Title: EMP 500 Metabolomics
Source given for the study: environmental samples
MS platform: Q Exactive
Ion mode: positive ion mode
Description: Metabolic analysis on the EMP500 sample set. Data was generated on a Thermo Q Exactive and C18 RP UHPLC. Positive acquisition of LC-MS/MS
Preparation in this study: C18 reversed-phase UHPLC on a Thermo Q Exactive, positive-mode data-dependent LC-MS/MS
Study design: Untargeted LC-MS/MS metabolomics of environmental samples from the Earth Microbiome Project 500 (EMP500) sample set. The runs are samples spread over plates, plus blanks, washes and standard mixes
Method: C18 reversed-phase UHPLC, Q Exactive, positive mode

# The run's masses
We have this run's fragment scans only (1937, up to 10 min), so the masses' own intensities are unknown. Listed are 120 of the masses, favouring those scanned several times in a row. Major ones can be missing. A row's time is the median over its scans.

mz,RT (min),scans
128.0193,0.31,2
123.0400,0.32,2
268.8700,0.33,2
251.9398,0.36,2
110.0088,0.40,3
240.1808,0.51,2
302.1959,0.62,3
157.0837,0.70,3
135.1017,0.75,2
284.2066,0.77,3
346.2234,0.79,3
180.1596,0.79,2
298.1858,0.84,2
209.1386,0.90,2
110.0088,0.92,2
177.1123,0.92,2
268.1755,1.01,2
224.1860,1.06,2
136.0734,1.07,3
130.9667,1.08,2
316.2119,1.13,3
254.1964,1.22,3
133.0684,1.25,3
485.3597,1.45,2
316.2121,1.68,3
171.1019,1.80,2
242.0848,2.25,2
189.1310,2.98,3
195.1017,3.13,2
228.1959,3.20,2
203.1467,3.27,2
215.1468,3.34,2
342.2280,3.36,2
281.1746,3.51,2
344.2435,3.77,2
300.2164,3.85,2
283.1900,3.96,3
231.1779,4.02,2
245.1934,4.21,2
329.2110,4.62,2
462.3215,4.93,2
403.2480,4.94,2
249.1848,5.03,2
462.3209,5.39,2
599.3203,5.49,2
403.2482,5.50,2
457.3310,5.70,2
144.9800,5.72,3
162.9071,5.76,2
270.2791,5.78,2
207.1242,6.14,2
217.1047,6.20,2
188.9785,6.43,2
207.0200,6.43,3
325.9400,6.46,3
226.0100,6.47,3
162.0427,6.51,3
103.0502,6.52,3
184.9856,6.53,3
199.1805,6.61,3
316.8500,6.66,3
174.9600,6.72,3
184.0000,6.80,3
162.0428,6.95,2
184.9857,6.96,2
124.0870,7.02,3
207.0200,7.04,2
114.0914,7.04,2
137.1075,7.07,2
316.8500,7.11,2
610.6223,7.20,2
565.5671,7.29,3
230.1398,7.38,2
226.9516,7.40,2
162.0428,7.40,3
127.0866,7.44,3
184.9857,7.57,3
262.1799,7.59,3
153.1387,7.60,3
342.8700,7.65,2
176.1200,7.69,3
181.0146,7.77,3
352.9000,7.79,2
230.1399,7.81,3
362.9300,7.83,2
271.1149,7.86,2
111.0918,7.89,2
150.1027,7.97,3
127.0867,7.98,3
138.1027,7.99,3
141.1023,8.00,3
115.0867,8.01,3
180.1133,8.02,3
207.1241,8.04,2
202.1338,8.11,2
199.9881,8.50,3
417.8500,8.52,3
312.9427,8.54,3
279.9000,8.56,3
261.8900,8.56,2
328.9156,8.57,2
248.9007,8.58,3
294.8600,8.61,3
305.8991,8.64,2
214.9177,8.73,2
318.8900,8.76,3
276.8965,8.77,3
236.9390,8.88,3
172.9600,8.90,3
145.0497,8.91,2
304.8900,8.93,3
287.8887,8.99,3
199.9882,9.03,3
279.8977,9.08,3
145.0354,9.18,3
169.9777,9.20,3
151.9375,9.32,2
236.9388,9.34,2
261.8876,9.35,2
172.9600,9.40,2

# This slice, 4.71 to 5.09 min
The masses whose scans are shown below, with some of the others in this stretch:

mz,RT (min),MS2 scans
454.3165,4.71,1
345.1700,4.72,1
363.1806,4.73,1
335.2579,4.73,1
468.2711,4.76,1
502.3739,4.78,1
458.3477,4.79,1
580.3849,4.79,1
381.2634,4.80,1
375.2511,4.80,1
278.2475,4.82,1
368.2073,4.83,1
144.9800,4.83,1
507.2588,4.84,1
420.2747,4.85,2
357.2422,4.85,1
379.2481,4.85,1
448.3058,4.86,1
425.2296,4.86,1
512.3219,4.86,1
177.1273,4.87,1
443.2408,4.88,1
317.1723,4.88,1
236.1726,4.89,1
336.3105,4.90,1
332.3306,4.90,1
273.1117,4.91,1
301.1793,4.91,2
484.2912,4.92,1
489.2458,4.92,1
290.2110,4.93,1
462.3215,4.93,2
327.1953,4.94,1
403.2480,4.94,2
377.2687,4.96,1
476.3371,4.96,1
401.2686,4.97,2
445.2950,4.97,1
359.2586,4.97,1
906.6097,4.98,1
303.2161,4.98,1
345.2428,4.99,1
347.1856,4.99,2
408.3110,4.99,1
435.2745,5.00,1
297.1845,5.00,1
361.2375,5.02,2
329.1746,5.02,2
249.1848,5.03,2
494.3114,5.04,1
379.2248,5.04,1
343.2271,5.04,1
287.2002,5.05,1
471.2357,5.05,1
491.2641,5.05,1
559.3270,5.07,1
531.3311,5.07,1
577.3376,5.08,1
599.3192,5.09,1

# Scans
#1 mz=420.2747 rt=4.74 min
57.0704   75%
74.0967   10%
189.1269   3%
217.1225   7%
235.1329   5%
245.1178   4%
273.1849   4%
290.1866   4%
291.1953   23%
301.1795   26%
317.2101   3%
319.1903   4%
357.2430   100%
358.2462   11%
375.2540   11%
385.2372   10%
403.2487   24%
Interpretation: Composition C24H38NO5+; not identified further. Estimated probability 0.99.
Peaks:
- 403.2487 C24H35O5+
- 385.2372 C24H33O4+
- 375.2540 C23H35O4+
- 357.2430 C23H33O3+
- 319.1903 C19H27O4+
- 301.1795 C19H25O3+
- 291.1953 C18H27O3+
- 235.1329 C14H19O3+
- 217.1225 C14H17O2+
- 57.0704 C4H9+

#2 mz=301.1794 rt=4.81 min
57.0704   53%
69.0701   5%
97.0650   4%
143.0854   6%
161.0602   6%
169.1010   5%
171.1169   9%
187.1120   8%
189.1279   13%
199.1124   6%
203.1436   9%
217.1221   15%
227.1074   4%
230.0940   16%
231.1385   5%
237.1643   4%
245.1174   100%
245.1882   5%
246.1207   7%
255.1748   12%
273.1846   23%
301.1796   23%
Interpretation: Composition C19H25O3+; not identified further. Estimated probability 1.00.
Peaks:
- 301.1796 precursor
- 273.1846 C18H25O2+
- 255.1748 C18H23O+
- 245.1174 C15H17O3+
- 237.1643 C18H21+
- 231.1385 C15H19O2+
- 230.0940 C14H14O3+•
- 227.1074 C15H15O2+
- 217.1221 C14H17O2+
- 203.1436 C14H19O+
- 199.1124 C14H15O+
- 189.1279 C13H17O+
- 187.1120 C13H15O+
- 171.1169 C13H15+
- 169.1010 C13H13+
- 161.0602 C10H9O2+
- 143.0854 C11H11+
- 69.0701 C5H9+
- 57.0704 C4H9+

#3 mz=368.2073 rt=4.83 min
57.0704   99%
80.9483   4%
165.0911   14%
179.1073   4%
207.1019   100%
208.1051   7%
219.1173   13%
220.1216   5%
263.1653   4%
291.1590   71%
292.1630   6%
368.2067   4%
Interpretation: Tentative formulas, best first: C19H30NO6+ 0.88. If C19H30NO6+: assigned product ions: 291.1590 C17H23O4+, 263.1653 C16H23O3+, 219.1173 C17H15+, 207.1019 C12H15O3+, 165.0911 C10H13O2+, 57.0704 C4H9+. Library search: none.

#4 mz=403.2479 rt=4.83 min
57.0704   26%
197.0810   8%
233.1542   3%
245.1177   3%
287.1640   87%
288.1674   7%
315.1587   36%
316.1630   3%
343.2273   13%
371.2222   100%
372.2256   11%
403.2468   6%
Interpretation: Likely formula C24H34O5 ([M+H]+, ion C24H35O5+). Estimated probability 0.94.
Peaks:
- 403.2468 precursor
- 371.2222 C23H31O4+
- 343.2273 C22H31O3+
- 315.1587 C19H23O4+
- 287.1640 C18H23O3+
- 197.0810 C10H13O4+
- 57.0704 C4H9+

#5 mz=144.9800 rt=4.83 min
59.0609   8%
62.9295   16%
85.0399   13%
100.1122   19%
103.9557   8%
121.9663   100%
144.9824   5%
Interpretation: No confident formula. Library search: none.

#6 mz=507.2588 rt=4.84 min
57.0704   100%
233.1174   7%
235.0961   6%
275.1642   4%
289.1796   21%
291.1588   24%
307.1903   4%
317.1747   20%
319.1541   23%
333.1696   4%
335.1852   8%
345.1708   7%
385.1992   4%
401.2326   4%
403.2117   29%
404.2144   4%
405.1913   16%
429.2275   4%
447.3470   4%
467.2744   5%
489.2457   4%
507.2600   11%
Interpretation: Ion formula probably C27H39O9+. Estimated probability 0.84.
Peaks:
- 507.2600 precursor
- 405.1913 C22H29O7+
- 403.2117 C23H31O6+
- 401.2326 C24H33O5+
- 345.1708 C20H25O5+
- 335.1852 C19H27O5+
- 333.1696 C19H25O5+
- 319.1541 C18H23O5+
- 317.1747 C19H25O4+
- 291.1588 C17H23O4+
- 289.1796 C18H25O3+
- 235.0961 C13H15O4+
- 233.1174 C14H17O3+
- 57.0704 C4H9+

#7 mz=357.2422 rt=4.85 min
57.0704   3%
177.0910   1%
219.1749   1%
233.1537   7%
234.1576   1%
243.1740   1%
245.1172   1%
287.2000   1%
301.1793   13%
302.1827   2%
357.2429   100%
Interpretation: Composition C23H33O3+; not identified further. Estimated probability 0.99.
Peaks:
- 357.2429 precursor
- 301.1793 C19H25O3+
- 287.2000 C19H27O2+
- 245.1172 C15H17O3+
- 243.1740 C17H23O+
- 233.1537 C15H21O2+
- 219.1749 C15H23O+
- 177.0910 C11H13O2+
- 57.0704 C4H9+

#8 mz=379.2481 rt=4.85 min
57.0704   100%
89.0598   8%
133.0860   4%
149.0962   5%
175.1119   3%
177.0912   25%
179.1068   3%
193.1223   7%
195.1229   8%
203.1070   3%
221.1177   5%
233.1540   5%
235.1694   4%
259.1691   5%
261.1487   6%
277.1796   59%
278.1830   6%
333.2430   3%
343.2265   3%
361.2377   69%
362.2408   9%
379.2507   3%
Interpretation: Composition C22H35O5+; not identified further. Estimated probability 1.00.
Peaks:
- 379.2507 precursor
- 361.2377 C22H33O4+
- 277.1796 C17H25O3+
- 261.1487 C16H21O3+
- 259.1691 C17H23O2+
- 233.1540 C15H21O2+
- 221.1177 C13H17O3+
- 195.1229 C8H19O5+
- 193.1223 C12H17O2+
- 177.0912 C11H13O2+
- 149.0962 C10H13O+
- 57.0704 C4H9+

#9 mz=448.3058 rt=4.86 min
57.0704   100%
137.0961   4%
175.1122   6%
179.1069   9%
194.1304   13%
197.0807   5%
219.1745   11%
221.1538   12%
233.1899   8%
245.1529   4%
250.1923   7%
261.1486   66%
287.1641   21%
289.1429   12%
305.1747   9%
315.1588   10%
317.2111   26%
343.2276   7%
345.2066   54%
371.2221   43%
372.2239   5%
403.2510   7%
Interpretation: Likely formula C26H38O5 ([M+NH4]+, ion C26H42NO5+). Estimated probability 0.84.
Peaks:
- 371.2221 C23H31O4+
- 345.2066 C21H29O4+
- 343.2276 C22H31O3+
- 317.2111 C20H29O3+
- 305.1747 C18H25O4+
- 289.1429 C17H21O4+
- 287.1641 C18H23O3+
- 261.1486 C16H21O3+
- 245.1529 C16H21O2+
- 233.1899 C16H25O+
- 221.1538 C14H21O2+
- 219.1745 C15H23O+
- 197.0807 C10H13O4+
- 194.1304 C12H18O2+•
- 179.1069 C11H15O2+
- 175.1122 C12H15O+
- 137.0961 C9H13O+
- 57.0704 C4H9+

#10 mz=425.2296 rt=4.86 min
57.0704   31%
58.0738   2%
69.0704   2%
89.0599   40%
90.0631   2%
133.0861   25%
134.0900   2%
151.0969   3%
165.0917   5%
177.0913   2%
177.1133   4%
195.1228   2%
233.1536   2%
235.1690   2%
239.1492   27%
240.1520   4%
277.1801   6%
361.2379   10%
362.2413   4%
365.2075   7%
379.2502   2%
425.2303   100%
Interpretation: Elutes with scan 4, and the two masses fit one molecule, C24H34O5, as [M+H]+ there and [M+Na]+ here. So this ion is probably C24H34NaO5+.
Peaks:
- 425.2303 precursor
- 365.2075 C22H30NaO3+
- 361.2379 C22H33O4+
- 277.1801 C17H25O3+
- 235.1690 C15H23O2+
- 233.1536 C15H21O2+
- 195.1228 C8H19O5+
- 177.0913 C11H13O2+
- 165.0917 C10H13O2+
- 151.0969 C6H15O4+
- 69.0704 C5H9+
- 57.0704 C4H9+

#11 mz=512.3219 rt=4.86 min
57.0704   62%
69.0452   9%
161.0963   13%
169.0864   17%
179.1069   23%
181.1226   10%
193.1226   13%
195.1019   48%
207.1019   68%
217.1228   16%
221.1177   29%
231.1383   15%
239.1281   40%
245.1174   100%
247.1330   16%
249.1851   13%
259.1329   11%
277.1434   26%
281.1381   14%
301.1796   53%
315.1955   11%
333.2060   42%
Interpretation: Likely formula C27H42O8 ([M+NH4]+, ion C27H46NO8+). Estimated probability 0.97.
Peaks:
- 333.2060 C20H29O4+
- 281.1381 C15H21O5+
- 277.1434 C16H21O4+
- 259.1329 C16H19O3+
- 249.1851 C16H25O2+
- 247.1330 C15H19O3+
- 245.1174 C15H17O3+
- 239.1281 C13H19O4+
- 231.1383 C15H19O2+
- 221.1177 C13H17O3+
- 217.1228 C14H17O2+
- 207.1019 C12H15O3+
- 195.1019 C11H15O3+
- 193.1226 C12H17O2+
- 181.1226 C11H17O2+
- 179.1069 C11H15O2+
- 169.0864 C9H13O3+
- 161.0963 C11H13O+
- 57.0704 C4H9+

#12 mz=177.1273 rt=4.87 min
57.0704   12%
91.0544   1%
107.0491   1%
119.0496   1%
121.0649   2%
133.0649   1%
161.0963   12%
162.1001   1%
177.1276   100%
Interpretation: Composition C12H17O+; not identified further. Estimated probability 1.00.
Peaks:
- 177.1276 precursor
- 161.0963 C11H13O+
- 133.0649 C9H9O+
- 121.0649 C8H9O+
- 119.0496 C8H7O+
- 107.0491 C7H7O+
- 91.0544 C7H7+
- 57.0704 C4H9+

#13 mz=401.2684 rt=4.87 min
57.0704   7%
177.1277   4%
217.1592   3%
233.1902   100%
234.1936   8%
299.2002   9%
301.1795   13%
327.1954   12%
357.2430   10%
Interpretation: Likely formula C25H36O4 ([M+H]+, ion C25H37O4+). Estimated probability 0.87.
Peaks:
- 357.2430 C23H33O3+
- 327.1954 C21H27O3+
- 301.1795 C19H25O3+
- 299.2002 C20H27O2+
- 233.1902 C16H25O+
- 57.0704 C4H9+

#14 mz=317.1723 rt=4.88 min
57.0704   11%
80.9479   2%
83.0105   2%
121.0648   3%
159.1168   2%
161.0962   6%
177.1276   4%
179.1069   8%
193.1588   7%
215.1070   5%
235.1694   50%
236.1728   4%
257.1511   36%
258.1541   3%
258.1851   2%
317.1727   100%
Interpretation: Likely formula C17H26O4 ([M+Na]+, ion C17H26NaO4+). Estimated probability 0.97.
Peaks:
- 317.1727 precursor
- 257.1511 C15H22NaO2+
- 235.1694 C15H23O2+
- 215.1070 C14H15O2+
- 193.1588 C13H21O+
- 179.1069 C11H15O2+
- 177.1276 C12H17O+
- 161.0962 C11H13O+
- 121.0648 C8H9O+
- 83.0105 C2H4NaO2+
- 57.0704 C4H9+

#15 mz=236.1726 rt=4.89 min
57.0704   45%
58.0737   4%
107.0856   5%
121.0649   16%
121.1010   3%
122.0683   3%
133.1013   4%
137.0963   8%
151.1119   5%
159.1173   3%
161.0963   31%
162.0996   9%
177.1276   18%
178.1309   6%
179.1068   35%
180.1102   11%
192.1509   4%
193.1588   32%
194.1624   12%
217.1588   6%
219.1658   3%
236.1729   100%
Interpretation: Likely formula C15H22O2 ([M+H]+, ion C15H23O2+). What was isolated is the M+1 isotope of that ion. Estimated probability 0.73.

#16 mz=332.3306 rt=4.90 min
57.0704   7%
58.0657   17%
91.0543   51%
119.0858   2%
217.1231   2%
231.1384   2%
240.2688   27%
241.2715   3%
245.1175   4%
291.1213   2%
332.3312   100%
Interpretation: Likely Benzyl-dimethyl-tetradecylammonium, CCCCCCCCCCCCCC[N+](C)(C)Cc1ccccc1 or a close isomer (C23H42N, [M]+). Estimated probability 0.85. Class: Benzene and substituted derivatives.
Peaks:
- 332.3312 precursor
- 240.2688 C16H34N+
- 119.0858 C9H11+
- 91.0543 C7H7+
- 58.0657 C3H8N+
- 57.0704 C4H9+

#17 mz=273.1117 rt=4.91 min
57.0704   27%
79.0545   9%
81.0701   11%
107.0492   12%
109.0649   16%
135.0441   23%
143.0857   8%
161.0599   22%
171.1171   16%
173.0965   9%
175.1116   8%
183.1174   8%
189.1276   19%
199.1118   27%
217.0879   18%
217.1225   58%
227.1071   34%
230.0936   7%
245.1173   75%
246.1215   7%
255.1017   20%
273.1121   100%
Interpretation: Composition C16H17O4+; not identified further. Estimated probability 1.00.
Peaks:
- 273.1121 precursor
- 255.1017 C16H15O3+
- 245.1173 C15H17O3+
- 227.1071 C15H15O2+
- 217.1225 C14H17O2+
- 199.1118 C14H15O+
- 189.1276 C13H17O+
- 183.1174 C14H15+
- 175.1116 C12H15O+
- 173.0965 C12H13O+
- 171.1171 C13H15+
- 161.0599 C10H9O2+
- 143.0857 C11H11+
- 135.0441 C8H7O2+
- 109.0649 C7H9O+
- 107.0492 C7H7O+
- 81.0701 C6H9+
- 79.0545 C6H7+
- 57.0704 C4H9+

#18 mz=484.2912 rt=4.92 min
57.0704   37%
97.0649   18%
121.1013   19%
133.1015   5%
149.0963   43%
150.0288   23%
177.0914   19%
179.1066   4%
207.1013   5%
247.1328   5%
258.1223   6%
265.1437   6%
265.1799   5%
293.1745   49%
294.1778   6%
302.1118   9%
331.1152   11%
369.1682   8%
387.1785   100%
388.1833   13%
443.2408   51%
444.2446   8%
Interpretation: Ion formula probably C25H42NO8+. This ion alone may not settle the call. Much of the strong signal is not assigned to this ion.

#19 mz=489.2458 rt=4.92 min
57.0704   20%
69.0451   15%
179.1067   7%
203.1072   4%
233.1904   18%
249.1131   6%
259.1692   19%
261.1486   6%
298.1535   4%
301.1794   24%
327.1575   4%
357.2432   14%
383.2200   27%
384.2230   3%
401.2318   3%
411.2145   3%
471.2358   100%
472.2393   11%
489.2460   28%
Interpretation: Likely formula C25H38O8 ([M+Na]+, ion C25H38NaO8+). This ion alone may not settle the call. Estimated probability 0.76.
Peaks:
- 489.2460 precursor
- 471.2358 C25H36NaO7+
- 383.2200 C22H32NaO4+
- 357.2432 C23H33O3+
- 261.1486 C16H21O3+
- 259.1692 C17H23O2+
- 249.1131 C14H17O4+
- 233.1904 C16H25O+
- 203.1072 C13H15O2+
- 179.1067 C11H15O2+
- 57.0704 C4H9+

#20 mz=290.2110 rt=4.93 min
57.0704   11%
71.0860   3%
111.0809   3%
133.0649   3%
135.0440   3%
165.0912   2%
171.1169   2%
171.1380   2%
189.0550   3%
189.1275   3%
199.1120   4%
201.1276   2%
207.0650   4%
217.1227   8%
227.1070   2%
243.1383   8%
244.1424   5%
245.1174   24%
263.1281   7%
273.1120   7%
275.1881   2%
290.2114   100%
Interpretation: Ion formula probably C18H28NO2+.

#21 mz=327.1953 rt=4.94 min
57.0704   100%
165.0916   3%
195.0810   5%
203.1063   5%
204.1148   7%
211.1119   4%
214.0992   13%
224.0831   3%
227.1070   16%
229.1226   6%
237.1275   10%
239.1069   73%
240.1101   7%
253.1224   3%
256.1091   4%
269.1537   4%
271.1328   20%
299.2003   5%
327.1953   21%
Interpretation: Composition C21H27O3+; not identified further. Estimated probability 1.00.
Peaks:
- 327.1953 precursor
- 299.2003 C20H27O2+
- 271.1328 C17H19O3+
- 239.1069 C16H15O2+
- 237.1275 C17H17O+
- 229.1226 C15H17O2+
- 227.1070 C15H15O2+
- 214.0992 C14H14O2+•
- 203.1063 C13H15O2+
- 195.0810 C14H11O+
- 57.0704 C4H9+

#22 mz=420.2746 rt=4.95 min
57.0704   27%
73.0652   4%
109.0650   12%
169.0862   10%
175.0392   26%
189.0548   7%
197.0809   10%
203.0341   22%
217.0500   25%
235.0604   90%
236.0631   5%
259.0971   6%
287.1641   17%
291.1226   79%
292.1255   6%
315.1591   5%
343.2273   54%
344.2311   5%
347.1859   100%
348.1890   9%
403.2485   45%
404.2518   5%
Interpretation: Likely formula C24H34O5 ([M+NH4]+, ion C24H38NO5+). Estimated probability 0.99.
Peaks:
- 403.2485 C24H35O5+
- 347.1859 C20H27O5+
- 343.2273 C22H31O3+
- 291.1226 C16H19O5+
- 287.1641 C18H23O3+
- 235.0604 C12H11O5+
- 217.0500 C12H9O4+
- 203.0341 C11H7O4+
- 197.0809 C10H13O4+
- 189.0548 C11H9O3+
- 175.0392 C10H7O3+
- 169.0862 C9H13O3+
- 109.0650 C7H9O+
- 73.0652 C4H9O+
- 57.0704 C4H9+

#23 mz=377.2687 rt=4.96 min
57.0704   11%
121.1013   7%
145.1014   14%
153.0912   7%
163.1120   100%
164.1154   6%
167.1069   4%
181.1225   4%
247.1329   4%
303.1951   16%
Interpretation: Composition C23H37O4+; not identified further. Estimated probability 0.99.
Peaks:
- 303.1951 C19H27O3+
- 247.1329 C15H19O3+
- 181.1225 C11H17O2+
- 163.1120 C11H15O+
- 153.0912 C9H13O2+
- 145.1014 C11H13+
- 121.1013 C9H13+
- 57.0704 C4H9+

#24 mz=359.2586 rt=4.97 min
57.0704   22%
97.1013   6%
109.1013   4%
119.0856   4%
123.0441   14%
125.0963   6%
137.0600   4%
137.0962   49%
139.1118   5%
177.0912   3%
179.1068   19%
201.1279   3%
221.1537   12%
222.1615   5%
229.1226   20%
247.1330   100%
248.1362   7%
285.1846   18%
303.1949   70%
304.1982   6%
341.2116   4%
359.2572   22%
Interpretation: Composition C23H35O3+; not identified further. Estimated probability 0.98.
Peaks:
- 359.2572 precursor
- 303.1949 C19H27O3+
- 285.1846 C19H25O2+
- 247.1330 C15H19O3+
- 229.1226 C15H17O2+
- 221.1537 C14H21O2+
- 179.1068 C11H15O2+
- 139.1118 C9H15O+
- 137.0962 C9H13O+
- 137.0600 C8H9O2+
- 125.0963 C8H13O+
- 123.0441 C7H7O2+
- 119.0856 C9H11+
- 109.1013 C8H13+
- 97.1013 C7H13+
- 57.0704 C4H9+

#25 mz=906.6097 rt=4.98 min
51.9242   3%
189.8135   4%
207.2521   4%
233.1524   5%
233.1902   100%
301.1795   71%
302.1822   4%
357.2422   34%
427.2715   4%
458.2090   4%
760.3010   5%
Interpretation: Ion formula probably C54H84NO10+. This ion alone may not settle the call. Estimated probability 0.83.
Peaks:
- 427.2715 C23H39O7+
- 357.2422 C23H33O3+
- 301.1795 C19H25O3+
- 233.1902 C16H25O+

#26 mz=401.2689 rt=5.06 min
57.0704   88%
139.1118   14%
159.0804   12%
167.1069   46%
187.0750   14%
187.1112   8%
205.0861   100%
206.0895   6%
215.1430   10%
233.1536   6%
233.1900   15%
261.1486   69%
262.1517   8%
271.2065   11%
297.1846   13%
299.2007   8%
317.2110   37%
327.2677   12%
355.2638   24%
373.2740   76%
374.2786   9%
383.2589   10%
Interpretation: Composition C25H37O4+; not identified further. Estimated probability 0.99.
Peaks:
- 383.2589 C25H35O3+
- 373.2740 C24H37O3+
- 355.2638 C24H35O2+
- 327.2677 C23H35O+
- 317.2110 C20H29O3+
- 299.2007 C20H27O2+
- 297.1846 C20H25O2+
- 271.2065 C19H27O+
- 261.1486 C16H21O3+
- 233.1900 C16H25O+
- 233.1536 C15H21O2+
- 215.1430 C15H19O+
- 205.0861 C12H13O3+
- 187.1112 C13H15O+
- 187.0750 C12H11O2+
- 167.1069 C10H15O2+
- 159.0804 C11H11O+
- 139.1118 C9H15O+
- 57.0704 C4H9+

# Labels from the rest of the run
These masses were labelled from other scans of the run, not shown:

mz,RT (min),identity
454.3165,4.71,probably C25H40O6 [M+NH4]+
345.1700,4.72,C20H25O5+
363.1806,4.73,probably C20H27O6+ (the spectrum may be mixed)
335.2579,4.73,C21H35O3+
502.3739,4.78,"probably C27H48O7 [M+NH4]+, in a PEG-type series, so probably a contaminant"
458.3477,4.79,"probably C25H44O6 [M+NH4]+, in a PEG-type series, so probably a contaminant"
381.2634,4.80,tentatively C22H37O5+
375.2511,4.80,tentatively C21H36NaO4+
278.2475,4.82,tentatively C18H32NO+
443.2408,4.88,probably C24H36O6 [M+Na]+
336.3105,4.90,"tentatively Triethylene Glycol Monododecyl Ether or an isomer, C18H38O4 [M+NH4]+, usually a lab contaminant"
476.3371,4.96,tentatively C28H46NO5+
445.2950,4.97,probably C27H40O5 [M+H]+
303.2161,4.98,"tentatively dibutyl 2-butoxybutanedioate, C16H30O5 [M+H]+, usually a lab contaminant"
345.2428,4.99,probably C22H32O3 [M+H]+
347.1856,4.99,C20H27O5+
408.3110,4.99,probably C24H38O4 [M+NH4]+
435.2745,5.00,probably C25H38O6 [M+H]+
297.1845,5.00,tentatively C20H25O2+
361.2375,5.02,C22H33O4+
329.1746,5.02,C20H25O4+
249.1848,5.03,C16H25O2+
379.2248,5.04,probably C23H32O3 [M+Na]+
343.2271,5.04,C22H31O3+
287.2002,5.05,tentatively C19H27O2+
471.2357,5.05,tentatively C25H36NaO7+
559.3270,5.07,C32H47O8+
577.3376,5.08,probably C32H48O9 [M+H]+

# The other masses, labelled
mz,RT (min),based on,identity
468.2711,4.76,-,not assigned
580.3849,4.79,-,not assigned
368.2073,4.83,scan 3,not assigned
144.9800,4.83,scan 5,not assigned
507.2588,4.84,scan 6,tentatively C27H39O9+
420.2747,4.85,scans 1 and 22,probably C24H34O5 [M+NH4]+
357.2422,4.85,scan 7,C23H33O3+
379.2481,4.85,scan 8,C22H35O5+
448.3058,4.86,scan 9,probably C26H38O5 [M+NH4]+
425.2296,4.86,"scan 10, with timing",probably [M+Na]+ of the molecule that gives 403.2480 (C24H34O5)
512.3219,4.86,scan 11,probably C27H42O8 [M+NH4]+
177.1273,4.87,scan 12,C12H17O+
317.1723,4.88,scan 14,probably C17H26O4 [M+Na]+
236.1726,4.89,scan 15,perhaps an isotope peak of C15H23O2+
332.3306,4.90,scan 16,"likely Benzyl-dimethyl-tetradecylammonium or an isomer, C23H42N [M]+, usually a lab contaminant"
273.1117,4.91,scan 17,C16H17O4+
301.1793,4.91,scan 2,C19H25O3+
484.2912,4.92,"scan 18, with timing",probably [M+NH4]+ of the molecule that gives 489.2458 (C25H38O8)
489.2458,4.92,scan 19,probably C25H38O8 [M+Na]+
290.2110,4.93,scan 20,tentatively C18H28NO2+
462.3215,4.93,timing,probably [M+NH4]+ of the molecule that gives 445.2950 (C27H40O5)
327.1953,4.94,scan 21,C21H27O3+
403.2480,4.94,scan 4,probably C24H34O5 [M+H]+
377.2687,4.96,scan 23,C23H37O4+
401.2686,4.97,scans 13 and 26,probably C25H36O4 [M+H]+
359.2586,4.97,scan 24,C23H35O3+
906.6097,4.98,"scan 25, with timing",probably [2M+NH4]+ of the molecule that gives 445.2950 (C27H40O5)
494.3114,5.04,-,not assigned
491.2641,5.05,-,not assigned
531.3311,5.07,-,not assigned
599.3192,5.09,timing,probably [M+Na]+ of the molecule that gives 577.3376 (C32H48O9)

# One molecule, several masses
- At 4.92 min, 2 masses probably come from one molecule, C25H38O8: 489.2458 [M+Na]+ and 484.2912 [M+NH4]+.
- At 4.94 min, 2 masses probably come from one molecule, C24H34O5: 403.2480 [M+H]+ and 425.2296 [M+Na]+.
- At 4.97 min, 3 masses probably come from one molecule, C27H40O5: 445.2950 [M+H]+, 462.3215 [M+NH4]+ and 906.6097 [2M+NH4]+.
- At 5.08 min, 2 masses probably come from one molecule, C32H48O9: 577.3376 [M+H]+ and 599.3192 [M+Na]+.